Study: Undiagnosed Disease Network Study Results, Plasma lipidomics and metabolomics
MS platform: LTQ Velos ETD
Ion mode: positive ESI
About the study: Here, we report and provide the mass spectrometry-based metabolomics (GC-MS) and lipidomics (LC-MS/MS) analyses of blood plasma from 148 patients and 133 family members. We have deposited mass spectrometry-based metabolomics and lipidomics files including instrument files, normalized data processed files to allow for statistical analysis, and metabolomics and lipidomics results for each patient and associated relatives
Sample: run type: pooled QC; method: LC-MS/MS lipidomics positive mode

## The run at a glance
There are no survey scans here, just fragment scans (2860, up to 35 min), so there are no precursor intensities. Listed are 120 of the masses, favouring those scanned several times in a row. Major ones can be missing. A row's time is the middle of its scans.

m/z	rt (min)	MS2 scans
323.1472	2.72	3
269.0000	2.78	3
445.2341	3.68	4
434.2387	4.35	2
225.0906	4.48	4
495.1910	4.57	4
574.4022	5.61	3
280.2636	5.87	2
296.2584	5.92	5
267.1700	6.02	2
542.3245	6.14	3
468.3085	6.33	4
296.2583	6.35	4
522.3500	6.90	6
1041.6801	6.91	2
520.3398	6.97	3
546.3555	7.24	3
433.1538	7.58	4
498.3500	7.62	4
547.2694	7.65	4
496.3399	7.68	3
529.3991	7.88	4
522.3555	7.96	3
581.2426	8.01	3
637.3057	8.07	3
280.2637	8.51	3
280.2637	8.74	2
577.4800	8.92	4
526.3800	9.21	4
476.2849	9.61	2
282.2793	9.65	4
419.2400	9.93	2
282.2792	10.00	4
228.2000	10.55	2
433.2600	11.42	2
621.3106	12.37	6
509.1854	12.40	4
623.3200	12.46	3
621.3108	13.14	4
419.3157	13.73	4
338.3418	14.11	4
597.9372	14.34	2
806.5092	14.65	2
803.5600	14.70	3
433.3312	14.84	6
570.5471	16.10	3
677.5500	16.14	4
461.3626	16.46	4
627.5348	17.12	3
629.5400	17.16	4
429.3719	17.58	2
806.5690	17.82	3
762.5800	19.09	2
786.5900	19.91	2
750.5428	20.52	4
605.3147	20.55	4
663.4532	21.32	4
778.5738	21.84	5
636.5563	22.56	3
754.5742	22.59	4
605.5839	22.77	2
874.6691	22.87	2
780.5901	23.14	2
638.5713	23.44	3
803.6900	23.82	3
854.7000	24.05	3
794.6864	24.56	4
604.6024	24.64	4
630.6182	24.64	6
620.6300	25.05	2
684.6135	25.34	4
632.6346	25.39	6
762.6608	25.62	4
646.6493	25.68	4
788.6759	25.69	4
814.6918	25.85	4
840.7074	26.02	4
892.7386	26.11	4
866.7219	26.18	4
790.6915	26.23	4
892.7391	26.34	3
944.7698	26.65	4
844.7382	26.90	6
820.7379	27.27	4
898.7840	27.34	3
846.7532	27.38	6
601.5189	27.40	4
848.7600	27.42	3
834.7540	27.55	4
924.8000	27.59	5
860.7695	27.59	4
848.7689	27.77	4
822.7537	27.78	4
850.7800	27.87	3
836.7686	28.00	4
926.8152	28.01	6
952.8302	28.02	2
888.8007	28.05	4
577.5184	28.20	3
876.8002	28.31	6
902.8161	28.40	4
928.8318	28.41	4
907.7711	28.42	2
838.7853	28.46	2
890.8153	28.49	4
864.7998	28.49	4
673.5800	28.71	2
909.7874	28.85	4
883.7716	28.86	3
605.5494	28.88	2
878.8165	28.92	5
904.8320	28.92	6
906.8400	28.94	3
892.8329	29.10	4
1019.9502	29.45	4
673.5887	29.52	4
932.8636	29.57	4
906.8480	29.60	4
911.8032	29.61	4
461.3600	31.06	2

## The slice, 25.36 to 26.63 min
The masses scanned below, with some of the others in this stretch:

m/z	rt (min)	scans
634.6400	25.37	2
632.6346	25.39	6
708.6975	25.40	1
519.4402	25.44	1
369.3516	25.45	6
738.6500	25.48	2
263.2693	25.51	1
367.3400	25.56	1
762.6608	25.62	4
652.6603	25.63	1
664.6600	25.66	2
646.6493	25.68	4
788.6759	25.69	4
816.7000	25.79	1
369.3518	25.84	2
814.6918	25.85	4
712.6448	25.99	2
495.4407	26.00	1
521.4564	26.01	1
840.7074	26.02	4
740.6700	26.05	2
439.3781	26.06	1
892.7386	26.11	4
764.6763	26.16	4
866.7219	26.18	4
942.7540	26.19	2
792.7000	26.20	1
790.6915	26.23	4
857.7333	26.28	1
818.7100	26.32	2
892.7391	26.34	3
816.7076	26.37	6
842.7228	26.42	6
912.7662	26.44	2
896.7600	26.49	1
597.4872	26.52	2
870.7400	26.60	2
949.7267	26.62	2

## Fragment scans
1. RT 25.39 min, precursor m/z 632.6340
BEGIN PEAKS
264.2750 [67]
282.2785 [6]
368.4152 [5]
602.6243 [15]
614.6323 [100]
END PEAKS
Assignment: Tentative composition C42H82NO2+.

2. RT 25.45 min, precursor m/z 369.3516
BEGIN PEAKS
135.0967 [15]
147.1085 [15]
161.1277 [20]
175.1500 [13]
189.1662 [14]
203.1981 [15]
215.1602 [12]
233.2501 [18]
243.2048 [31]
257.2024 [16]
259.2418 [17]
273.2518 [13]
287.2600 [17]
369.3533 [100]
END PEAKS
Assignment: Tentative composition C27H45+. This scan alone may not settle the call.

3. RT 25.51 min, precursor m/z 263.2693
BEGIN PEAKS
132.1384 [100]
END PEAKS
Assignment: Tentative composition C14H35N2O2+. (p = 0.74).
Peak formulas, by exact mass: 132.1384 C7H18NO+

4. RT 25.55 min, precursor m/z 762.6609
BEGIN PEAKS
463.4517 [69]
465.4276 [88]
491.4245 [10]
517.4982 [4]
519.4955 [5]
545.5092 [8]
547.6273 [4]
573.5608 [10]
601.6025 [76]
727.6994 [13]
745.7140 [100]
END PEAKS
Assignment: Tentative composition C47H88NO6+. This scan alone may not settle the call.

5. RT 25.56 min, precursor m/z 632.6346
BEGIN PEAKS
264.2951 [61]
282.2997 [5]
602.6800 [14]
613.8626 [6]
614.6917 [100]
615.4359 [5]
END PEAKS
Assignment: Tentative composition C42H82NO2+. This scan alone may not settle the call. Some main peaks are unassigned, so the spectrum may be mixed.

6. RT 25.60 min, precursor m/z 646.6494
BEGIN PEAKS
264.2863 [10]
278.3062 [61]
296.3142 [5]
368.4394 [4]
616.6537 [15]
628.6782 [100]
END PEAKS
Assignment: Tentative composition C43H84NO2+. This scan alone may not settle the call. Some main peaks are unassigned, so the spectrum may be mixed.

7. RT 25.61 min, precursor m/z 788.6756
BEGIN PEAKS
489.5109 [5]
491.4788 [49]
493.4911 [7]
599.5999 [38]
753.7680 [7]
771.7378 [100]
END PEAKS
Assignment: Tentative composition C49H90NO6+. This scan alone may not settle the call. Some main peaks are unassigned, so the spectrum may be mixed.

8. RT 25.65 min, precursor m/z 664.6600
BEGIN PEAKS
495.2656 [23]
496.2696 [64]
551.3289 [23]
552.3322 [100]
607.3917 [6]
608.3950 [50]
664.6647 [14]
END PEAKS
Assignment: Tentative composition C43H86NO3+. Some main peaks are unassigned, so the spectrum may be mixed.

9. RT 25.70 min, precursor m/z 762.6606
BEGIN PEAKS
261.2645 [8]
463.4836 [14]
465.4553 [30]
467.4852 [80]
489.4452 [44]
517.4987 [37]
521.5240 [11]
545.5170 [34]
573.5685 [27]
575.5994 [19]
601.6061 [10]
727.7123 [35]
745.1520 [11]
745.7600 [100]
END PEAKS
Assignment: Ion formula C47H88NO6+; adduct and structure open. This scan alone may not settle the call.

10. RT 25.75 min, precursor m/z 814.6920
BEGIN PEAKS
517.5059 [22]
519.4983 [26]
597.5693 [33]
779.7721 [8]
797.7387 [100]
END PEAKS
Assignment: Ion formula C51H92NO6+; adduct and structure open. This scan alone may not settle the call. Some main peaks are unassigned, so the spectrum may be mixed.

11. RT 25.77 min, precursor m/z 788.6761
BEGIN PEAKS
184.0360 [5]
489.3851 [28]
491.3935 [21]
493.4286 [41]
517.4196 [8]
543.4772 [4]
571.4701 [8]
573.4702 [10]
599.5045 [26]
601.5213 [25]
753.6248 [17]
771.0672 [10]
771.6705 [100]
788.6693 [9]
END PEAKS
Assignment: Tentative composition C49H90NO6+. This scan alone may not settle the call. (p = 0.75).
Peak formulas, by exact mass: 543.4772 C36H63O3+ | 571.4701 C37H63O4+ | 599.5045 C39H67O4+ | 601.5213 C39H69O4+ | 771.6705 C49H89NO5+• | 788.6693 C49H90NO6+ precursor

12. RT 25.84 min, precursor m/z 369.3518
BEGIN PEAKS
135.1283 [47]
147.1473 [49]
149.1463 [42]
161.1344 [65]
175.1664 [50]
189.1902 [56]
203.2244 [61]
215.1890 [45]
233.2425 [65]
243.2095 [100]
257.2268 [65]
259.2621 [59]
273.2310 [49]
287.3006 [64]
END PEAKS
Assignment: Tentative composition C27H45+. Some main peaks are unassigned, so the spectrum may be mixed.

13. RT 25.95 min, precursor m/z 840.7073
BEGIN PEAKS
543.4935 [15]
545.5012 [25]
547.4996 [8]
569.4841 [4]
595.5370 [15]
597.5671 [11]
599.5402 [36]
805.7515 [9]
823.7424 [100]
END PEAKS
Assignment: Tentative composition C53H94NO6+. This scan alone may not settle the call.

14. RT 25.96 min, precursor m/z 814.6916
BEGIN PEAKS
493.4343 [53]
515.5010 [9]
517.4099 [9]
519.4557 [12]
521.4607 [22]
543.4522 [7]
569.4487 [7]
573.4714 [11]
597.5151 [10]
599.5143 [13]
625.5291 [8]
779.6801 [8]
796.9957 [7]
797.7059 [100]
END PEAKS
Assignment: Tentative composition C51H92NO6+.

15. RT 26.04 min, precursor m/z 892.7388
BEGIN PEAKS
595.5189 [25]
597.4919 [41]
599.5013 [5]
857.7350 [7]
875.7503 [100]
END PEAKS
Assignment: Tentative composition C57H98NO6+. Some main peaks are unassigned, so the spectrum may be mixed.

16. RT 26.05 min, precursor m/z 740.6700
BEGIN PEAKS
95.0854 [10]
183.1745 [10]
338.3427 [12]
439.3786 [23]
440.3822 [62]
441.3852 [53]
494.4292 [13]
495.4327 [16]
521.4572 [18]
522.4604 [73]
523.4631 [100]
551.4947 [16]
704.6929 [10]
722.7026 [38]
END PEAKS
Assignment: Fragments with one fitting formula: 95.0854 C7H11+.

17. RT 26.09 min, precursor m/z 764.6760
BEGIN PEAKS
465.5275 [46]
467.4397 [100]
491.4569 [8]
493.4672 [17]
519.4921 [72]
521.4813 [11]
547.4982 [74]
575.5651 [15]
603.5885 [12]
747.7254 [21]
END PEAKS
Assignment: Ion formula C47H90NO6+; adduct and structure open. This scan alone may not settle the call. Some main peaks are unassigned, so the spectrum may be mixed.

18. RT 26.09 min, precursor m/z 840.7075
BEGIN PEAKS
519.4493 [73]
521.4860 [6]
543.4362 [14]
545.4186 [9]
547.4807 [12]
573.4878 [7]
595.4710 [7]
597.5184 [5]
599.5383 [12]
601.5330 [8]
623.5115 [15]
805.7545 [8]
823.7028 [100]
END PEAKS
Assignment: Ion formula C53H94NO6+; adduct and structure open. (p = 0.92). Class: Glycerolipids.
Peak formulas, by exact mass: 545.4186 C34H57O5+ | 573.4878 C37H65O4+ | 595.4710 C39H63O4+ | 599.5383 C40H71O3+ | 623.5115 C37H69NO6+• | 823.7028 C53H93NO5+•

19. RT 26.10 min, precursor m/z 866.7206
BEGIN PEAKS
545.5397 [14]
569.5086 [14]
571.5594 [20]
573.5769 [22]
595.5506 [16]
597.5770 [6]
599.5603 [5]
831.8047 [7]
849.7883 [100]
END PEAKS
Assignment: Tentative composition C55H96NO6+. Some main peaks are unassigned, so the spectrum may be mixed.

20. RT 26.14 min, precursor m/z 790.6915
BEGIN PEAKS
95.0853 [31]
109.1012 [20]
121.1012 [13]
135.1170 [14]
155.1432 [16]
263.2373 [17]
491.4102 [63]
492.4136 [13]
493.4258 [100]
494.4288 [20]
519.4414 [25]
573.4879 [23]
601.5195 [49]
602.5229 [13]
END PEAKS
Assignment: triacylglycerol; TG 46:3; C49H88O6; [M+NH4]+.
Peak formulas, by exact mass: 95.0853 C7H11+ | 109.1012 C8H13+ | 121.1012 C9H13+ | 135.1170 C10H15+ | 155.1432 C10H19O+ | 263.2373 C18H31O+ | 491.4102 C31H55O4+ | 493.4258 C31H57O4+ | 519.4414 C33H59O4+ | 573.4879 C37H65O4+ | 601.5195 C39H69O4+

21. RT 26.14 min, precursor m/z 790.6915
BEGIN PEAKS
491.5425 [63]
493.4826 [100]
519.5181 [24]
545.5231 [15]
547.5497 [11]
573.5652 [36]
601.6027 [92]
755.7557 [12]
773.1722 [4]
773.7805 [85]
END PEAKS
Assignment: Tentative composition C49H92NO6+. This scan alone may not settle the call.

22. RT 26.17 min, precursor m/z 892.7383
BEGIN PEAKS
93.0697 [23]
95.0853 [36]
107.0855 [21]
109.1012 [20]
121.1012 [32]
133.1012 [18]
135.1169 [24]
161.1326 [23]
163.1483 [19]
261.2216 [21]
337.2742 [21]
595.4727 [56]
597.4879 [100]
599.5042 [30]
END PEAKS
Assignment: Lipid: TG 54:8 (C57H94O6, [M+NH4]+). Sum composition; the individual chains are not resolved.
Peak formulas, by exact mass: 93.0697 C7H9+ | 95.0853 C7H11+ | 107.0855 C8H11+ | 109.1012 C8H13+ | 121.1012 C9H13+ | 133.1012 C10H13+ | 135.1169 C10H15+ | 161.1326 C12H17+ | 163.1483 C12H19+ | 261.2216 C18H29O+ | 337.2742 C21H37O3+ | 595.4727 C39H63O4+ | 597.4879 C39H65O4+ | 599.5042 C39H67O4+

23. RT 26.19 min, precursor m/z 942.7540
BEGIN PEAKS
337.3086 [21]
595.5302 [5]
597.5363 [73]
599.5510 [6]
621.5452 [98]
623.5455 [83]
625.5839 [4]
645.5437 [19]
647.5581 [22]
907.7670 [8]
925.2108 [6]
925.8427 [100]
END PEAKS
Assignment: Tentative composition C61H100NO6+. (p = 0.77).
Peak formulas, by exact mass: 337.3086 C22H41O2+ | 595.5302 C37H71O5+ | 621.5452 C39H73O5+ | 623.5455 C45H69N+• | 645.5437 C41H73O5+

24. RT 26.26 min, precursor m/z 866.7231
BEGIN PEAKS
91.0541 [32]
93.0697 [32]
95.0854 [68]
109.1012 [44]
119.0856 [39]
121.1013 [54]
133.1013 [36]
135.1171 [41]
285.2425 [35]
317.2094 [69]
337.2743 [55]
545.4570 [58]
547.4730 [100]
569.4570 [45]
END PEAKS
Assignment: Lipid: TG 52:7 (C55H92O6, [M+NH4]+).
Peak formulas, by exact mass: 91.0541 C7H7+ | 93.0697 C7H9+ | 95.0854 C7H11+ | 109.1012 C8H13+ | 119.0856 C9H11+ | 121.1013 C9H13+ | 133.1013 C10H13+ | 135.1171 C10H15+ | 285.2425 C17H33O3+ | 337.2743 C21H37O3+ | 545.4570 C35H61O4+ | 547.4730 C35H63O4+ | 569.4570 C37H61O4+

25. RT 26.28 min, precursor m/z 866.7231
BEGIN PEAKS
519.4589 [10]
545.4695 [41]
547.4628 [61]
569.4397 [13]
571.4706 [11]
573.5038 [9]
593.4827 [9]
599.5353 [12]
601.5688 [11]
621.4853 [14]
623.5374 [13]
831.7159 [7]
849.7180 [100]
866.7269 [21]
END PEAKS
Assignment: Ion formula C55H96NO6+; adduct and structure open. (p = 0.96).
Peak formulas, by exact mass: 545.4695 C39H61O+ | 571.4706 C37H63O4+ | 573.5038 C41H65O+ | 601.5688 C44H73+ | 621.4853 C41H65O4+ | 623.5374 C42H71O3+ | 849.7180 C55H95NO5+• | 866.7269 C55H96NO6+ precursor

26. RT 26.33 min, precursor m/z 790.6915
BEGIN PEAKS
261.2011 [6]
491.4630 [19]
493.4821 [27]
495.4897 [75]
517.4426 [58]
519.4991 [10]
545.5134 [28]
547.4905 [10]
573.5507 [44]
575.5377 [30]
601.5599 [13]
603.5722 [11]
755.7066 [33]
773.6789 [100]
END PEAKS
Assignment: Tentative composition C49H92NO6+. This scan alone may not settle the call.

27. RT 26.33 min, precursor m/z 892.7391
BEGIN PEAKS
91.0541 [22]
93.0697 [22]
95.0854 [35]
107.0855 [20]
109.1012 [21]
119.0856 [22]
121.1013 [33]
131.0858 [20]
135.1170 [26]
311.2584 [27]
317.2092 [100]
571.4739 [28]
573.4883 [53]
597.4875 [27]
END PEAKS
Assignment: Lipid: TG 54:8 (C57H94O6, [M+NH4]+). Sum composition; the individual chains are not resolved.
Peak formulas, by exact mass: 91.0541 C7H7+ | 93.0697 C7H9+ | 95.0854 C7H11+ | 107.0855 C8H11+ | 109.1012 C8H13+ | 119.0856 C9H11+ | 121.1013 C9H13+ | 131.0858 C10H11+ | 135.1170 C10H15+ | 311.2584 C19H35O3+ | 571.4739 C37H63O4+ | 573.4883 C37H65O4+ | 597.4875 C39H65O4+

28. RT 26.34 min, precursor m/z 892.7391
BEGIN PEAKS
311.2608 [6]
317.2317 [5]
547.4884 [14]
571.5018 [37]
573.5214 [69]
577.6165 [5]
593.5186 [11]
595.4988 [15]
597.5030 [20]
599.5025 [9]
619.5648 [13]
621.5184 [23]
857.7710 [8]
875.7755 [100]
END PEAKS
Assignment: Tentative composition C57H98NO6+.

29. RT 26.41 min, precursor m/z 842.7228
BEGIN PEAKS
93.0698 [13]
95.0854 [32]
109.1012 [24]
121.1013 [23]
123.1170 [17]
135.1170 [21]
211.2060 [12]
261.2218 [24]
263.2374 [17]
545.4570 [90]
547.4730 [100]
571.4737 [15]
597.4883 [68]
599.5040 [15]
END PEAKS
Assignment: Level 3: TG 50:5 | C53H92O6 | [M+NH4]+.
Peak formulas, by exact mass: 93.0698 C7H9+ | 95.0854 C7H11+ | 109.1012 C8H13+ | 121.1013 C9H13+ | 123.1170 C9H15+ | 135.1170 C10H15+ | 211.2060 C14H27O+ | 261.2218 C18H29O+ | 263.2374 C18H31O+ | 545.4570 C35H61O4+ | 547.4730 C35H63O4+ | 571.4737 C37H63O4+ | 597.4883 C39H65O4+ | 599.5040 C39H67O4+

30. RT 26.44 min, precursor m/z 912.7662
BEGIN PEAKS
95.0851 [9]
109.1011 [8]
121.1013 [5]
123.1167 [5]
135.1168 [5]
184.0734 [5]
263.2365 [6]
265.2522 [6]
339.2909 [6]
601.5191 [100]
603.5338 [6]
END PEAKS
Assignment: Tentative composition C57H102NO7+.
Peak formulas, by exact mass: 95.0851 C7H11+ | 109.1011 C8H13+ | 121.1013 C9H13+ | 123.1167 C9H15+ | 135.1168 C10H15+ | 263.2365 C18H31O+ | 265.2522 C18H33O+ | 339.2909 C21H39O3+ | 601.5191 C39H69O4+ | 603.5338 C39H71O4+

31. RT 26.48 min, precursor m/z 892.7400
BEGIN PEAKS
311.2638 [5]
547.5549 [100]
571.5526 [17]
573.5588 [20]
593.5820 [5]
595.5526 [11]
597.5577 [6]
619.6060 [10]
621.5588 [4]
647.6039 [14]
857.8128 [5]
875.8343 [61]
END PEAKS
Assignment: Ion formula C57H98NO6+; adduct and structure open. This scan alone may not settle the call.

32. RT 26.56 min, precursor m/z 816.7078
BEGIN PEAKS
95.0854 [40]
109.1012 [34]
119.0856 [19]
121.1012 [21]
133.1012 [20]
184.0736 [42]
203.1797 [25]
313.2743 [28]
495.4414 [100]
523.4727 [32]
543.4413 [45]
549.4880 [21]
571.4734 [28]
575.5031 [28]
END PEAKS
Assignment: [M+NH4]+ of TG 48:4, C51H90O6 (rule-based lipid annotation).
Peak formulas, by exact mass: 95.0854 C7H11+ | 109.1012 C8H13+ | 119.0856 C9H11+ | 121.1012 C9H13+ | 133.1012 C10H13+ | 203.1797 C15H23+ | 313.2743 C19H37O3+ | 495.4414 C31H59O4+ | 523.4727 C33H63O4+ | 543.4413 C35H59O4+ | 549.4880 C35H65O4+ | 571.4734 C37H63O4+ | 575.5031 C37H67O4+

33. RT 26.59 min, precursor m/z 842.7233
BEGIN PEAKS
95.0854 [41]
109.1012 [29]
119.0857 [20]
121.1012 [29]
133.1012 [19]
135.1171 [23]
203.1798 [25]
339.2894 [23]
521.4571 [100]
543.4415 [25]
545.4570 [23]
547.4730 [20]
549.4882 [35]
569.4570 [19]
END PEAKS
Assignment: [M+NH4]+ of TG 50:5, C53H92O6 (rule-based lipid annotation). Sum composition; the individual chains are not resolved.
Peak formulas, by exact mass: 95.0854 C7H11+ | 109.1012 C8H13+ | 119.0857 C9H11+ | 121.1012 C9H13+ | 133.1012 C10H13+ | 135.1171 C10H15+ | 203.1798 C15H23+ | 339.2894 C21H39O3+ | 521.4571 C33H61O4+ | 543.4415 C35H59O4+ | 545.4570 C35H61O4+ | 547.4730 C35H63O4+ | 549.4882 C35H65O4+ | 569.4570 C37H61O4+

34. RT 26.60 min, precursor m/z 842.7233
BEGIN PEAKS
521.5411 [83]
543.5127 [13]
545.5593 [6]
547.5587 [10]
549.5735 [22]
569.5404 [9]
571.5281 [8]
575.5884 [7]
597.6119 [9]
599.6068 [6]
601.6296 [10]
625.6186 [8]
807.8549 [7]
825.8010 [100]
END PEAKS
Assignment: Tentative composition C53H96NO6+.

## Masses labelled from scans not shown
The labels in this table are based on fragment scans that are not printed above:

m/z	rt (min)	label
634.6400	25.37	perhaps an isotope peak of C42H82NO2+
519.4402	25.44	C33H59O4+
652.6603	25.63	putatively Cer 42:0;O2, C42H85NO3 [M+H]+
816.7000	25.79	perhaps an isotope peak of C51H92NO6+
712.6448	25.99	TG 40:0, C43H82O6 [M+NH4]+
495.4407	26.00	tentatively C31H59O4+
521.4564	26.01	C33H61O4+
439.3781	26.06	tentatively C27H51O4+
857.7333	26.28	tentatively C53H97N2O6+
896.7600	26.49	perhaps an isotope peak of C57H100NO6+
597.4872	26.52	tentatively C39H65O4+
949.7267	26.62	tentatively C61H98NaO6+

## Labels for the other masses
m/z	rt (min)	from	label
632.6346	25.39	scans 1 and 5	tentatively C42H82NO2+
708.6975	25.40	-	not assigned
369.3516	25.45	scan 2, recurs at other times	tentatively C27H45+ (perhaps background, or a peak's tail)
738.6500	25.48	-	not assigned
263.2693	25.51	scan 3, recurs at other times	tentatively C14H35N2O2+ (perhaps background, or a peak's tail)
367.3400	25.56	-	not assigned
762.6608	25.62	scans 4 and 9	tentatively C47H88NO6+
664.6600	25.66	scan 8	tentatively C43H86NO3+ (the spectrum may be mixed)
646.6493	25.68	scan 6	tentatively C43H84NO2+ (the spectrum may be mixed)
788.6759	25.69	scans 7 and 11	tentatively C49H90NO6+ (the spectrum may be mixed)
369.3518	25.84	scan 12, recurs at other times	tentatively C27H45+ (the spectrum may be mixed) (perhaps background, or a peak's tail)
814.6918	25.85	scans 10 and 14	probably C51H92NO6+ (the spectrum may be mixed)
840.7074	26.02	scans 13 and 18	tentatively C53H94NO6+
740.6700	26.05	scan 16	not assigned
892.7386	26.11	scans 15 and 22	TG 54:8, C57H94O6 [M+NH4]+
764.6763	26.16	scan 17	probably C47H90NO6+ (the spectrum may be mixed)
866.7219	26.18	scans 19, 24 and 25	TG 52:7, C55H92O6 [M+NH4]+
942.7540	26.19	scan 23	tentatively C61H100NO6+
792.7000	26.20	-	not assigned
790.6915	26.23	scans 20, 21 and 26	TG 46:3, C49H88O6 [M+NH4]+
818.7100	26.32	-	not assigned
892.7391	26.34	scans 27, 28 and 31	TG 54:8, C57H94O6 [M+NH4]+
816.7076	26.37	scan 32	TG 48:4, C51H90O6 [M+NH4]+
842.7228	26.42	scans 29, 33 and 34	TG 50:5, C53H92O6 [M+NH4]+
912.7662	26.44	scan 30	tentatively C57H102NO7+
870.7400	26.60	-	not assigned